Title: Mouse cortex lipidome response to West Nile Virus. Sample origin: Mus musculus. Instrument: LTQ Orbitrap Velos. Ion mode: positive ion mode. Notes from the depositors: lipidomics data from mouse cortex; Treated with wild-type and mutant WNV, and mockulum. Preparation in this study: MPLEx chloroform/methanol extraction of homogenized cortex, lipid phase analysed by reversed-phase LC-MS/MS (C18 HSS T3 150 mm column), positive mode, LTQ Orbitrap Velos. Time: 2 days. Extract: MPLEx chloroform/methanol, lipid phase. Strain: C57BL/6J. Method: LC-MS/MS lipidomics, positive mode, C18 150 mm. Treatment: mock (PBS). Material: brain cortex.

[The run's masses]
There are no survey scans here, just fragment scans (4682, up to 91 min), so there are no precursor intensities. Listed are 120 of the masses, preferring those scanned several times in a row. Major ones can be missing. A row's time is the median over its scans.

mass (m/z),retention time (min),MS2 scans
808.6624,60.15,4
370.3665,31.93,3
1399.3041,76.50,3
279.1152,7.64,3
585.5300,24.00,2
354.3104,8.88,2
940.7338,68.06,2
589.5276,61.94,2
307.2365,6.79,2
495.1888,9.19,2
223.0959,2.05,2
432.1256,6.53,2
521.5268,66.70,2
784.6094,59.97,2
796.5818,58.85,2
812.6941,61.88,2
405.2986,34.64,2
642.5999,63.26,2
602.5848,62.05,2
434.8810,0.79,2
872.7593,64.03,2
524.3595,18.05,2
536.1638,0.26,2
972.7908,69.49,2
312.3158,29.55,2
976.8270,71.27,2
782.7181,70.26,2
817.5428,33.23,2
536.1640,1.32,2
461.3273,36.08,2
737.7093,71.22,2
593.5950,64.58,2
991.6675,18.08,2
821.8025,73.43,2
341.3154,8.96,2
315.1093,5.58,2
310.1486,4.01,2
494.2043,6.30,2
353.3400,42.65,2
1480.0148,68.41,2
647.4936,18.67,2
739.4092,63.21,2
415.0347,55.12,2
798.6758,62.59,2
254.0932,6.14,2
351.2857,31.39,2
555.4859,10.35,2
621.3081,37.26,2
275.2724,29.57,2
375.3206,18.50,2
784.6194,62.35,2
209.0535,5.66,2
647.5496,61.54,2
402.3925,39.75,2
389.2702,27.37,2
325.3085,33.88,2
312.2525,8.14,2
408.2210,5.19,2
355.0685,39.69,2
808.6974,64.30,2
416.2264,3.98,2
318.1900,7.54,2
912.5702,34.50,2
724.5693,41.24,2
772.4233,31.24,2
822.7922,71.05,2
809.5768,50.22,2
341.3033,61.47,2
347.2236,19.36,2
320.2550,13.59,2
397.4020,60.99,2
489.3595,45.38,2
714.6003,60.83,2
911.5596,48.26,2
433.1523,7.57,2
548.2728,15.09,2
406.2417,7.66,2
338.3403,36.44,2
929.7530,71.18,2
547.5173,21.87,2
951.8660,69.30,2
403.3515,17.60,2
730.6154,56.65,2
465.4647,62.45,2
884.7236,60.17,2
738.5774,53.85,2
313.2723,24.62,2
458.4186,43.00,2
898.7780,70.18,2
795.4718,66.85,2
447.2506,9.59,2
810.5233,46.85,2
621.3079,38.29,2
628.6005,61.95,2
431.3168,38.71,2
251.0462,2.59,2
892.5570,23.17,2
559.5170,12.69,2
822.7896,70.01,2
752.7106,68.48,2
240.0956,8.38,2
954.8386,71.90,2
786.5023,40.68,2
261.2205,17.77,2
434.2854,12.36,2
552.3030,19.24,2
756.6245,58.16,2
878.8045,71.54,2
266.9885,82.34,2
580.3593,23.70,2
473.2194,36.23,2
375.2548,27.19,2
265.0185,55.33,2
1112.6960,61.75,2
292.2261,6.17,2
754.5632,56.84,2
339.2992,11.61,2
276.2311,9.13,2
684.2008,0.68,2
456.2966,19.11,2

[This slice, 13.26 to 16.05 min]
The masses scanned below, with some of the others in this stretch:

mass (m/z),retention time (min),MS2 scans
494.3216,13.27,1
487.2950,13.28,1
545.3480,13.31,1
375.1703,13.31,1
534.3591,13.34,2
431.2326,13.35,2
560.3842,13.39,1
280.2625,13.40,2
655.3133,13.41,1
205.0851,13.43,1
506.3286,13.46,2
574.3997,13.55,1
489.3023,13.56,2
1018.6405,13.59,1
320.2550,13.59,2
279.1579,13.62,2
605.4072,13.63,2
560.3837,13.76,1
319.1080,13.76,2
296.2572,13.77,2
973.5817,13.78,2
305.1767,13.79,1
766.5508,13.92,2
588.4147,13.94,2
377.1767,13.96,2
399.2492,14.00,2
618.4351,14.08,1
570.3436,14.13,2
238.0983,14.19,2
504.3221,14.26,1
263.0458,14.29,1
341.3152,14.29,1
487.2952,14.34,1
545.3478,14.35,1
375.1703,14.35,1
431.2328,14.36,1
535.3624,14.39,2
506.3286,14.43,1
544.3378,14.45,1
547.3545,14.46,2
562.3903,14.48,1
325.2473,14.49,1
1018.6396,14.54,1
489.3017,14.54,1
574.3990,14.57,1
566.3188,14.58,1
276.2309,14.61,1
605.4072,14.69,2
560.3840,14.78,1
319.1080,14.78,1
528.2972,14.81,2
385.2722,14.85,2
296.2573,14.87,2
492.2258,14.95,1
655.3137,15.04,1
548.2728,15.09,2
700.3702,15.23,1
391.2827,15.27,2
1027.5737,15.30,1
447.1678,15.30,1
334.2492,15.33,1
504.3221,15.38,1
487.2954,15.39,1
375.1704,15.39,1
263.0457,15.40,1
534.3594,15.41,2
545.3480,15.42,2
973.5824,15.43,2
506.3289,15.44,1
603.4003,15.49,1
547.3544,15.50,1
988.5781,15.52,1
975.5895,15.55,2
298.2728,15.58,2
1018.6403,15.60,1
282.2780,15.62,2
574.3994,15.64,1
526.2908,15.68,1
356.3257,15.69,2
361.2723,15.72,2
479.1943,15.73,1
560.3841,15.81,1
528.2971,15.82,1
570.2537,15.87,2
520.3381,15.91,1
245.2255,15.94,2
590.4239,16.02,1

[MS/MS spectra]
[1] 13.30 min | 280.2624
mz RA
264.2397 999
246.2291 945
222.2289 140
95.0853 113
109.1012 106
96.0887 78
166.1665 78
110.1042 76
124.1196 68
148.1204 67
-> Composition C18H34NO+; not identified further. A better scan would help confirm this. Some main peaks are unassigned, so the spectrum may be mixed.

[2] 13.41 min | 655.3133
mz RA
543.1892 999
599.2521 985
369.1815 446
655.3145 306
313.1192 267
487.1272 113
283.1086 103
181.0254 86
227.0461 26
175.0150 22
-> Neutral losses: C4H8 to 599.2521. Candidate ion formulas, none certain: C33H53O9P2+ 0.29; C40H44N2NaO5+ 0.21.

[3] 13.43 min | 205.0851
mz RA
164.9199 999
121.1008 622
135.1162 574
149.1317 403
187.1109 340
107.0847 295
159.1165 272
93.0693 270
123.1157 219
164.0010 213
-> Composition C12H13O3+; not identified further. A better scan would help confirm this.

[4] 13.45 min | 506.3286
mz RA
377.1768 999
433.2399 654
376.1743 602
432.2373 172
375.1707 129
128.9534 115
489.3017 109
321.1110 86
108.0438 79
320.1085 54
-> Best ion formula, uncertain: C29H47NO4P+. The selected precursor is its M+2 isotope peak.

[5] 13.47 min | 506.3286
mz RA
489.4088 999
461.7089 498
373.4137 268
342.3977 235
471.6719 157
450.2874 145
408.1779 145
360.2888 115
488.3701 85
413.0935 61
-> Best ion formula, uncertain: C29H47NO4P+. The selected precursor is its M+2 isotope peak.

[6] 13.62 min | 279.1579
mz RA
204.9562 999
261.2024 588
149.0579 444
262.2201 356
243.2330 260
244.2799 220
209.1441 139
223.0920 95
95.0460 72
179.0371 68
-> Composition C16H23O4+; not identified further. A better scan would help confirm this. Some main peaks are unassigned, so the spectrum may be mixed.

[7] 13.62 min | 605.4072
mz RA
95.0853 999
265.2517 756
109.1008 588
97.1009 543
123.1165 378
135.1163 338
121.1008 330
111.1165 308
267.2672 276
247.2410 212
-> By mass alone: 135.1163 C10H15+, 123.1165 C9H15+, 109.1008 C8H13+, 97.1009 C7H13+, 95.0853 C7H11+. Candidate ion formulas, none certain: C41H53N2O2+ 0.15.

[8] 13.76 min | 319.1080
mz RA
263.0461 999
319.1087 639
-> Neutral losses: C4H8 to 263.0461. Best ion formula, uncertain: C16H16FN2O4+. A better scan would help confirm this.

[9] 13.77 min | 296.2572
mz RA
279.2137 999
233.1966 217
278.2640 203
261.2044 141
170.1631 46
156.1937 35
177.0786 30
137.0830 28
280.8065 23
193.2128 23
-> Composition C18H34NO2+; not identified further. A better scan would help confirm this. Some main peaks are unassigned, so the spectrum may be mixed.

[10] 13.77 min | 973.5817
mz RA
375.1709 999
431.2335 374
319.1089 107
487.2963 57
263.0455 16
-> Best ion formula, uncertain: C58H87O8P2+.

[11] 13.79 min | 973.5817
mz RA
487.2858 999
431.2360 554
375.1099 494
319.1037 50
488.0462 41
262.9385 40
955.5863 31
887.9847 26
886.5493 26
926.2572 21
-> Best ion formula, uncertain: C58H87O8P2+. A better scan would help confirm this.

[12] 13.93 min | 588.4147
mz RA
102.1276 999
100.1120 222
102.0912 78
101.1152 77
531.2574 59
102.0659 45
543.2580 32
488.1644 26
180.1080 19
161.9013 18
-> By mass alone: 102.1276 C6H16N+, 102.0912 C5H12NO+, 100.1120 C6H14N+.

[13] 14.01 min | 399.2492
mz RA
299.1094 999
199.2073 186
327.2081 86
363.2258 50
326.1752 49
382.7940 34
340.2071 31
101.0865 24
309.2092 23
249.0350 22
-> Composition C18H40O7P+; not identified further. A better scan would help confirm this. Some main peaks are unassigned, so the spectrum may be mixed.

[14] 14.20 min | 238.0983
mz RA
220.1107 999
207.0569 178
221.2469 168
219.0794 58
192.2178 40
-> Neutral losses: CH5N to 207.0569. Composition C13H17ClNO+; not identified further. A better scan would help confirm this. Some main peaks are unassigned, so the spectrum may be mixed.

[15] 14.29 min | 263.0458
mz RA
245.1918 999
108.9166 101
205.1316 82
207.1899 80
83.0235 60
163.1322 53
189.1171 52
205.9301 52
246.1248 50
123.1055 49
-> By mass alone: 83.0235 C3H3N2O+.

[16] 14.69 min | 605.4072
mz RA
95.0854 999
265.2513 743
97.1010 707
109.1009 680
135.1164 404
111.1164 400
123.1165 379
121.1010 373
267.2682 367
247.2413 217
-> By mass alone: 135.1164 C10H15+, 111.1164 C8H15+, 109.1009 C8H13+, 97.1010 C7H13+, 95.0854 C7H11+.

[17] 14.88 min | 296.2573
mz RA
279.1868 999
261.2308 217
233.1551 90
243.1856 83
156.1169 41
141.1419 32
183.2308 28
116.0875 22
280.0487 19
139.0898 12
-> Composition C18H34NO2+; not identified further. A better scan would help confirm this. Some main peaks are unassigned, so the spectrum may be mixed.

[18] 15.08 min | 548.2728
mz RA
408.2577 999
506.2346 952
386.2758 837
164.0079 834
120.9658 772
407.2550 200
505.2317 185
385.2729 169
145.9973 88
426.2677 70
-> Neutral losses: C2H8NO4P to 407.2550. Composition C27H44NNaO7P+; not identified further.

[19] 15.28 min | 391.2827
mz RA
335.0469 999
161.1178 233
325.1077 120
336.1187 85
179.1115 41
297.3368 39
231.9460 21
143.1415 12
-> C24H39O4+; most likely C24H38O4 as [M+H]+. No structure assigned. Some main peaks are unassigned, so the spectrum may be mixed.

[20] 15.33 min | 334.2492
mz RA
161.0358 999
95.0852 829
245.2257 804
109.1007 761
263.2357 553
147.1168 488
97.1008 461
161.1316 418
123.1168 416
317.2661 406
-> By mass alone: 161.1316 C12H17+, 147.1168 C11H15+, 109.1007 C8H13+, 97.1008 C7H13+, 95.0852 C7H11+. Candidate ion formulas, none certain: C17H37NO3P+ 0.08.

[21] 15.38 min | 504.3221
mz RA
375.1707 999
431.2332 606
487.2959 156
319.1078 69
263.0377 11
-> Neutral losses: NH3 to 487.2959. Best ion formula, uncertain: C29H47NO4P+.
Ranked candidates for C29H43O4P [M+NH4]+: CC(C)(C)c1cc2c(c(C(C)(C)C)c1)OP(=O)(O)Oc1c(cc(C(C)(C)C)cc1C(C)(C)C)C2, p=47%; not listed, p=53%

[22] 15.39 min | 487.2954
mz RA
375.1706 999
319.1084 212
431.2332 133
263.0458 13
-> Neutral losses: C4H8 to 431.2332. [M+H]+ of C29H43O4P; best candidate, uncertain: CC(C)(C)c1cc2c(c(C(C)(C)C)c1)OP(=O)(O)Oc1c(cc(C(C)(C)C)cc1C(C)(C)C)C2.
Ranked candidates for C29H43O4P [M+H]+: CC(C)(C)c1cc2c(c(C(C)(C)C)c1)OP(=O)(O)Oc1c(cc(C(C)(C)C)cc1C(C)(C)C)C2, p=54%; CC(C)(C)c1ccc2c(C(C)(C)C)c1Cc1c(C(C)(C)C)ccc(c1C(C)(C)C)OP(=O)(O)O2, p=4%; COP1(=O)Oc2c(cc(C(C)(C)C)cc2C(C)(C)C)-c2cc(C(C)(C)C)cc(C(C)(C)C)c2O1, p=4%; CC(C)(C)c1cc2c(c(C(C)(C)C)c1)Cc1c(cc(C(C)(C)C)cc1C(C)(C)C)OP(=O)(O)O2, p=4%; not listed, p=34%

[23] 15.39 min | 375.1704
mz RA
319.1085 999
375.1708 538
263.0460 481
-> Neutral losses: C4H8 to 319.1085. Best ion formula, uncertain: C21H28O4P+. May be an in-source fragment.

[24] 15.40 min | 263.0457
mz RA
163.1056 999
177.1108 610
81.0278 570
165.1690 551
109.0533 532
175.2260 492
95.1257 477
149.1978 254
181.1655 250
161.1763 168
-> Unassigned.

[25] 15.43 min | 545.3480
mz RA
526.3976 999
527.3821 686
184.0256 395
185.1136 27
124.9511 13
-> Best ion formula, uncertain: C31H50N2O4P+. Another ion of the same compound would help confirm this. Some main peaks are unassigned, so the spectrum may be mixed.

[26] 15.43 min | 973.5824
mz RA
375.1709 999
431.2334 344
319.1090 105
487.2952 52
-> Elutes with scan 22, and the two masses fit one molecule, C29H43O4P, as [M+H]+ there and [2M+H]+ here. The ion is then C58H87O8P2+.

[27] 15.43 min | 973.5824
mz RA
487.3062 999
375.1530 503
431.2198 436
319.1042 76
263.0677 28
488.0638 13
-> Elutes with scan 22, and together they fit one molecule, C29H43O4P, as [M+H]+ there and [2M+H]+ here. The ion is then C58H87O8P2+.

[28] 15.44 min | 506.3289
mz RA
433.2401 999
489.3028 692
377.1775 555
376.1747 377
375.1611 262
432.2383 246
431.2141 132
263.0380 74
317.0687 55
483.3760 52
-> Neutral losses: NH3 to 489.3028.

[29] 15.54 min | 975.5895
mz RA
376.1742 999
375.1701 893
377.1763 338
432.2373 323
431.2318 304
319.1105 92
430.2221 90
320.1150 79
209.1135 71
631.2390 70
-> Best ion formula, uncertain: C58H87O8P2+. The selected precursor is its M+2 isotope peak.

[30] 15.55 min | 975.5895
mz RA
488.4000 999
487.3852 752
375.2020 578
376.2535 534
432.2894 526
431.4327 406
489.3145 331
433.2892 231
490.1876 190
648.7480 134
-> Best ion formula, uncertain: C58H87O8P2+. The selected precursor is its M+2 isotope peak.

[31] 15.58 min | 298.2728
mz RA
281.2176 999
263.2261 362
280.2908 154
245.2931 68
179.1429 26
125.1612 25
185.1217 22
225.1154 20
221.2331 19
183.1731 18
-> Composition C18H36NO2+; not identified further. A better scan would help confirm this. Some main peaks are unassigned, so the spectrum may be mixed.

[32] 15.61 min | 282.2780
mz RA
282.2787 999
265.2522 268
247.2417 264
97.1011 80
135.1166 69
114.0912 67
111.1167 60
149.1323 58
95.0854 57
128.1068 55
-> Neutral losses: NH3 to 265.2522, H2O + NH3 to 247.2417. A weak lead: FA 18:1 amide, C18H35NO, [M+H]+.

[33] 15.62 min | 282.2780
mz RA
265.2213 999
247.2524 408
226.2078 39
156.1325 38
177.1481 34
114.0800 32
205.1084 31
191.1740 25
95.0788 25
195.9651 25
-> Best ion formula, uncertain: C18H36NO+. Some main peaks are unassigned, so the spectrum may be mixed.

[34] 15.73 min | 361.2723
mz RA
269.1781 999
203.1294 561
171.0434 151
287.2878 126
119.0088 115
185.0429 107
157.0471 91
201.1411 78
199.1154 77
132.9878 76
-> Best ion formula, uncertain: C23H37O3+. Some main peaks are unassigned, so the spectrum may be mixed.

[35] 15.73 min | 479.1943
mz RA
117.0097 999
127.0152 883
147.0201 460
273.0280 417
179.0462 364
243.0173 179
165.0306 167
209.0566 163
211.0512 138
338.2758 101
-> C21H37O8P2+; most likely C21H36O8P2 as [M+H]+. No structure assigned.
Ranked candidates for C21H36O8P2 [M+H]+: COP(=O)(OC)OCC1(CO)COP(Oc2ccc(C(C)(C)C)cc2C(C)(C)C)OC1 (in silico), p=13%; not listed, p=87%

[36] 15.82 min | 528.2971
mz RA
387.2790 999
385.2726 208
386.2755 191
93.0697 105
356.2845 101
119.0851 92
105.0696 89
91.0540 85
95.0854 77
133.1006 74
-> Neutral losses: C2H8NO4P to 387.2790. Best ion formula, uncertain: C27H45NO7P+. The selected precursor is its M+2 isotope peak.

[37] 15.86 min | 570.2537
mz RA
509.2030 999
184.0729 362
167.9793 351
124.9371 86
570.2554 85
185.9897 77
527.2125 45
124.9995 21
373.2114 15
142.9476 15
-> Candidate ion formulas, none certain: C28H46NO5P2S+ 0.10.

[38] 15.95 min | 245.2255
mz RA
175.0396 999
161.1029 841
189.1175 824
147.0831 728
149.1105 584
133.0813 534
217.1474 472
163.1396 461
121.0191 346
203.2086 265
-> Composition C18H29+; not identified further. A better scan would help confirm this. Some main peaks are unassigned, so the spectrum may be mixed.

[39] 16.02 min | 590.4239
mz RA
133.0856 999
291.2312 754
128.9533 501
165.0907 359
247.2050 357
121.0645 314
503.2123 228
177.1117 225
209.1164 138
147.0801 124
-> Tentatively CCCCCCCCCc1ccc(OCCOCCOCCOCCOCCOCCOCCOCCO)cc1 or a related isomer (C31H56O9, [M+NH4]+).
Ranked candidates for C31H56O9 [M+NH4]+: CCCCCCCCCc1ccc(OCCOCCOCCOCCOCCOCCOCCOCCO)cc1, p=40%; CCCCCCC(C)(C)c1ccc(OCCOCCOCCOCCOCCOCCOCCOCCO)cc1, p=8%; CCCCC(CCCC)c1ccc(OCCOCCOCCOCCOCCOCCOCCOCCO)cc1, p=4%; CCC(C)CCC(CC)c1ccc(OCCOCCOCCOCCOCCOCCOCCOCCO)cc1, p=4%; not listed, p=44%

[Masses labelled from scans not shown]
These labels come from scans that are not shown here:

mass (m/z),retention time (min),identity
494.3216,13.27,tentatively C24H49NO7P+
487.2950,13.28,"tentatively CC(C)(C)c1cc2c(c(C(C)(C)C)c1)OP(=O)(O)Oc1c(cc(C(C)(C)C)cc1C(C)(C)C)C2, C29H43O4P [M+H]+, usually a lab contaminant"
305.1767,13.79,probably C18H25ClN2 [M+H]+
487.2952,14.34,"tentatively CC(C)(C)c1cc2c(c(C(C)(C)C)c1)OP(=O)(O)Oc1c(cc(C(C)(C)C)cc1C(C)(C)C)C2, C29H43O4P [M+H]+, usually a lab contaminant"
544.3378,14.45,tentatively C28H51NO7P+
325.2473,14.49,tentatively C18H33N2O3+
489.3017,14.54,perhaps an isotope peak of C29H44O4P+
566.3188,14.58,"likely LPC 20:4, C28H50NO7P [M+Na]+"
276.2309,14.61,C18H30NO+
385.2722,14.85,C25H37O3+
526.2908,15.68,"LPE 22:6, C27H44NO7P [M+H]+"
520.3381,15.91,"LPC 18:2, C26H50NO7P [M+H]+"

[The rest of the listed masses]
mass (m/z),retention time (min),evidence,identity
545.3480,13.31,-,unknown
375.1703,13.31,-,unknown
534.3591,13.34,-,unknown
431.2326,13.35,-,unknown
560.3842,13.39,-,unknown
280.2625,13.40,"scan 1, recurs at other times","probably C18H34NO+ (the spectrum may be mixed) (perhaps background, or a peak's tail)"
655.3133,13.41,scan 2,unknown
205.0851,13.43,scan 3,probably C12H13O3+
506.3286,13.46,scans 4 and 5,perhaps an isotope peak of C29H47NO4P+
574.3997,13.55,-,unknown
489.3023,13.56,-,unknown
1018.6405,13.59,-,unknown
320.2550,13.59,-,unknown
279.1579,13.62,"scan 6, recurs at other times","probably C16H23O4+ (the spectrum may be mixed) (perhaps background, or a peak's tail)"
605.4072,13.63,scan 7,unknown
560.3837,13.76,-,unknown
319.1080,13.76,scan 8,tentatively C16H16FN2O4+
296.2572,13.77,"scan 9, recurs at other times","probably C18H34NO2+ (the spectrum may be mixed) (perhaps background, or a peak's tail)"
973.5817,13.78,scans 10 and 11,tentatively C58H87O8P2+
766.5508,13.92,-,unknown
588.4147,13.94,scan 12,unknown
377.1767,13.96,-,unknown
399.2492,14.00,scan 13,probably C18H40O7P+ (the spectrum may be mixed)
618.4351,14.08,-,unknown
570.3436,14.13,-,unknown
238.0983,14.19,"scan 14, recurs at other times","probably C13H17ClNO+ (the spectrum may be mixed) (perhaps background, or a peak's tail)"
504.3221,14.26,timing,"probably [M+NH4]+ of the molecule that gives 487.2952 (C29H43O4P), usually a lab contaminant"
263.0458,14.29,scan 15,unknown
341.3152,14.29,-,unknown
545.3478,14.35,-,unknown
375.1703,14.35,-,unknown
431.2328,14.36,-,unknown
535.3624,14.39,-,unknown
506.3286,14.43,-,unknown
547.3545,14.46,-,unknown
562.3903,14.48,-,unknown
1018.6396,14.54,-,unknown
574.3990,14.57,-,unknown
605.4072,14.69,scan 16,unknown
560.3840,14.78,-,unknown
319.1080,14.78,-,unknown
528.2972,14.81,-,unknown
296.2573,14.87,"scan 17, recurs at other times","probably C18H34NO2+ (the spectrum may be mixed) (perhaps background, or a peak's tail)"
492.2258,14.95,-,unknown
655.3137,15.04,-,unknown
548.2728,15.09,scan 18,probably C27H44NNaO7P+
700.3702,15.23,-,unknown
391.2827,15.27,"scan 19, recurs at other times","probably C24H38O4 [M+H]+ (the spectrum may be mixed) (perhaps background, or a peak's tail)"
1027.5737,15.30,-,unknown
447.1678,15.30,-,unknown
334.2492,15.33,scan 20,unknown
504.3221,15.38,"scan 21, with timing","probably [M+NH4]+ of the molecule that gives 487.2954 (C29H43O4P), usually a lab contaminant"
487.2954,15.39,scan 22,"tentatively CC(C)(C)c1cc2c(c(C(C)(C)C)c1)OP(=O)(O)Oc1c(cc(C(C)(C)C)cc1C(C)(C)C)C2, C29H43O4P [M+H]+, usually a lab contaminant"
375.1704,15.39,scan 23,tentatively C21H28O4P+
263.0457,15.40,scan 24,unknown
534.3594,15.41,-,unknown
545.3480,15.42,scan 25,tentatively C31H50N2O4P+ (the spectrum may be mixed)
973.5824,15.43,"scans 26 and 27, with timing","probably [2M+H]+ of the molecule that gives 487.2954 (C29H43O4P), usually a lab contaminant"
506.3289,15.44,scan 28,unknown
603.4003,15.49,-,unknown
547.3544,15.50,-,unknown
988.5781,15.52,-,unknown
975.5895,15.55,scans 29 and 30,perhaps an isotope peak of C58H87O8P2+
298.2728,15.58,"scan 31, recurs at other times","probably C18H36NO2+ (the spectrum may be mixed) (perhaps background, or a peak's tail)"
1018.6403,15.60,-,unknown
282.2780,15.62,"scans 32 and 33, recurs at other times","tentatively FA 18:1 amide, C18H35NO [M+H]+, usually a lab contaminant (perhaps background, or a peak's tail)"
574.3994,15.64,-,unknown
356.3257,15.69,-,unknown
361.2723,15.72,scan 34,tentatively C23H37O3+ (the spectrum may be mixed)
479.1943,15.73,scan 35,probably C21H36O8P2 [M+H]+
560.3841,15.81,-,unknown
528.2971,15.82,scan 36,perhaps an isotope peak of C27H45NO7P+
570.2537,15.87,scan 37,unknown
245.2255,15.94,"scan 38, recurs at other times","probably C18H29+ (the spectrum may be mixed) (perhaps background, or a peak's tail)"
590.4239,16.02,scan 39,"tentatively CCCCCCCCCc1ccc(OCCOCCOCCOCCOCCOCCOCCOCCO)cc1 or an isomer, C31H56O9 [M+NH4]+, usually a lab contaminant"

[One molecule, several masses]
- At 14.34 min, 2 masses probably come from one molecule, tentatively CC(C)(C)c1cc2c(c(C(C)(C)C)c1)OP(=O)(O)Oc1c(cc(C(C)(C)C)cc1C(C)(C)C)C2 (C29H43O4P), usually a lab contaminant: 487.2952 [M+H]+ and 504.3221 [M+NH4]+.
- At 15.39 min, 3 masses probably come from one molecule, tentatively CC(C)(C)c1cc2c(c(C(C)(C)C)c1)OP(=O)(O)Oc1c(cc(C(C)(C)C)cc1C(C)(C)C)C2 (C29H43O4P), usually a lab contaminant: 487.2954 [M+H]+, 504.3221 [M+NH4]+ and 973.5824 [2M+H]+.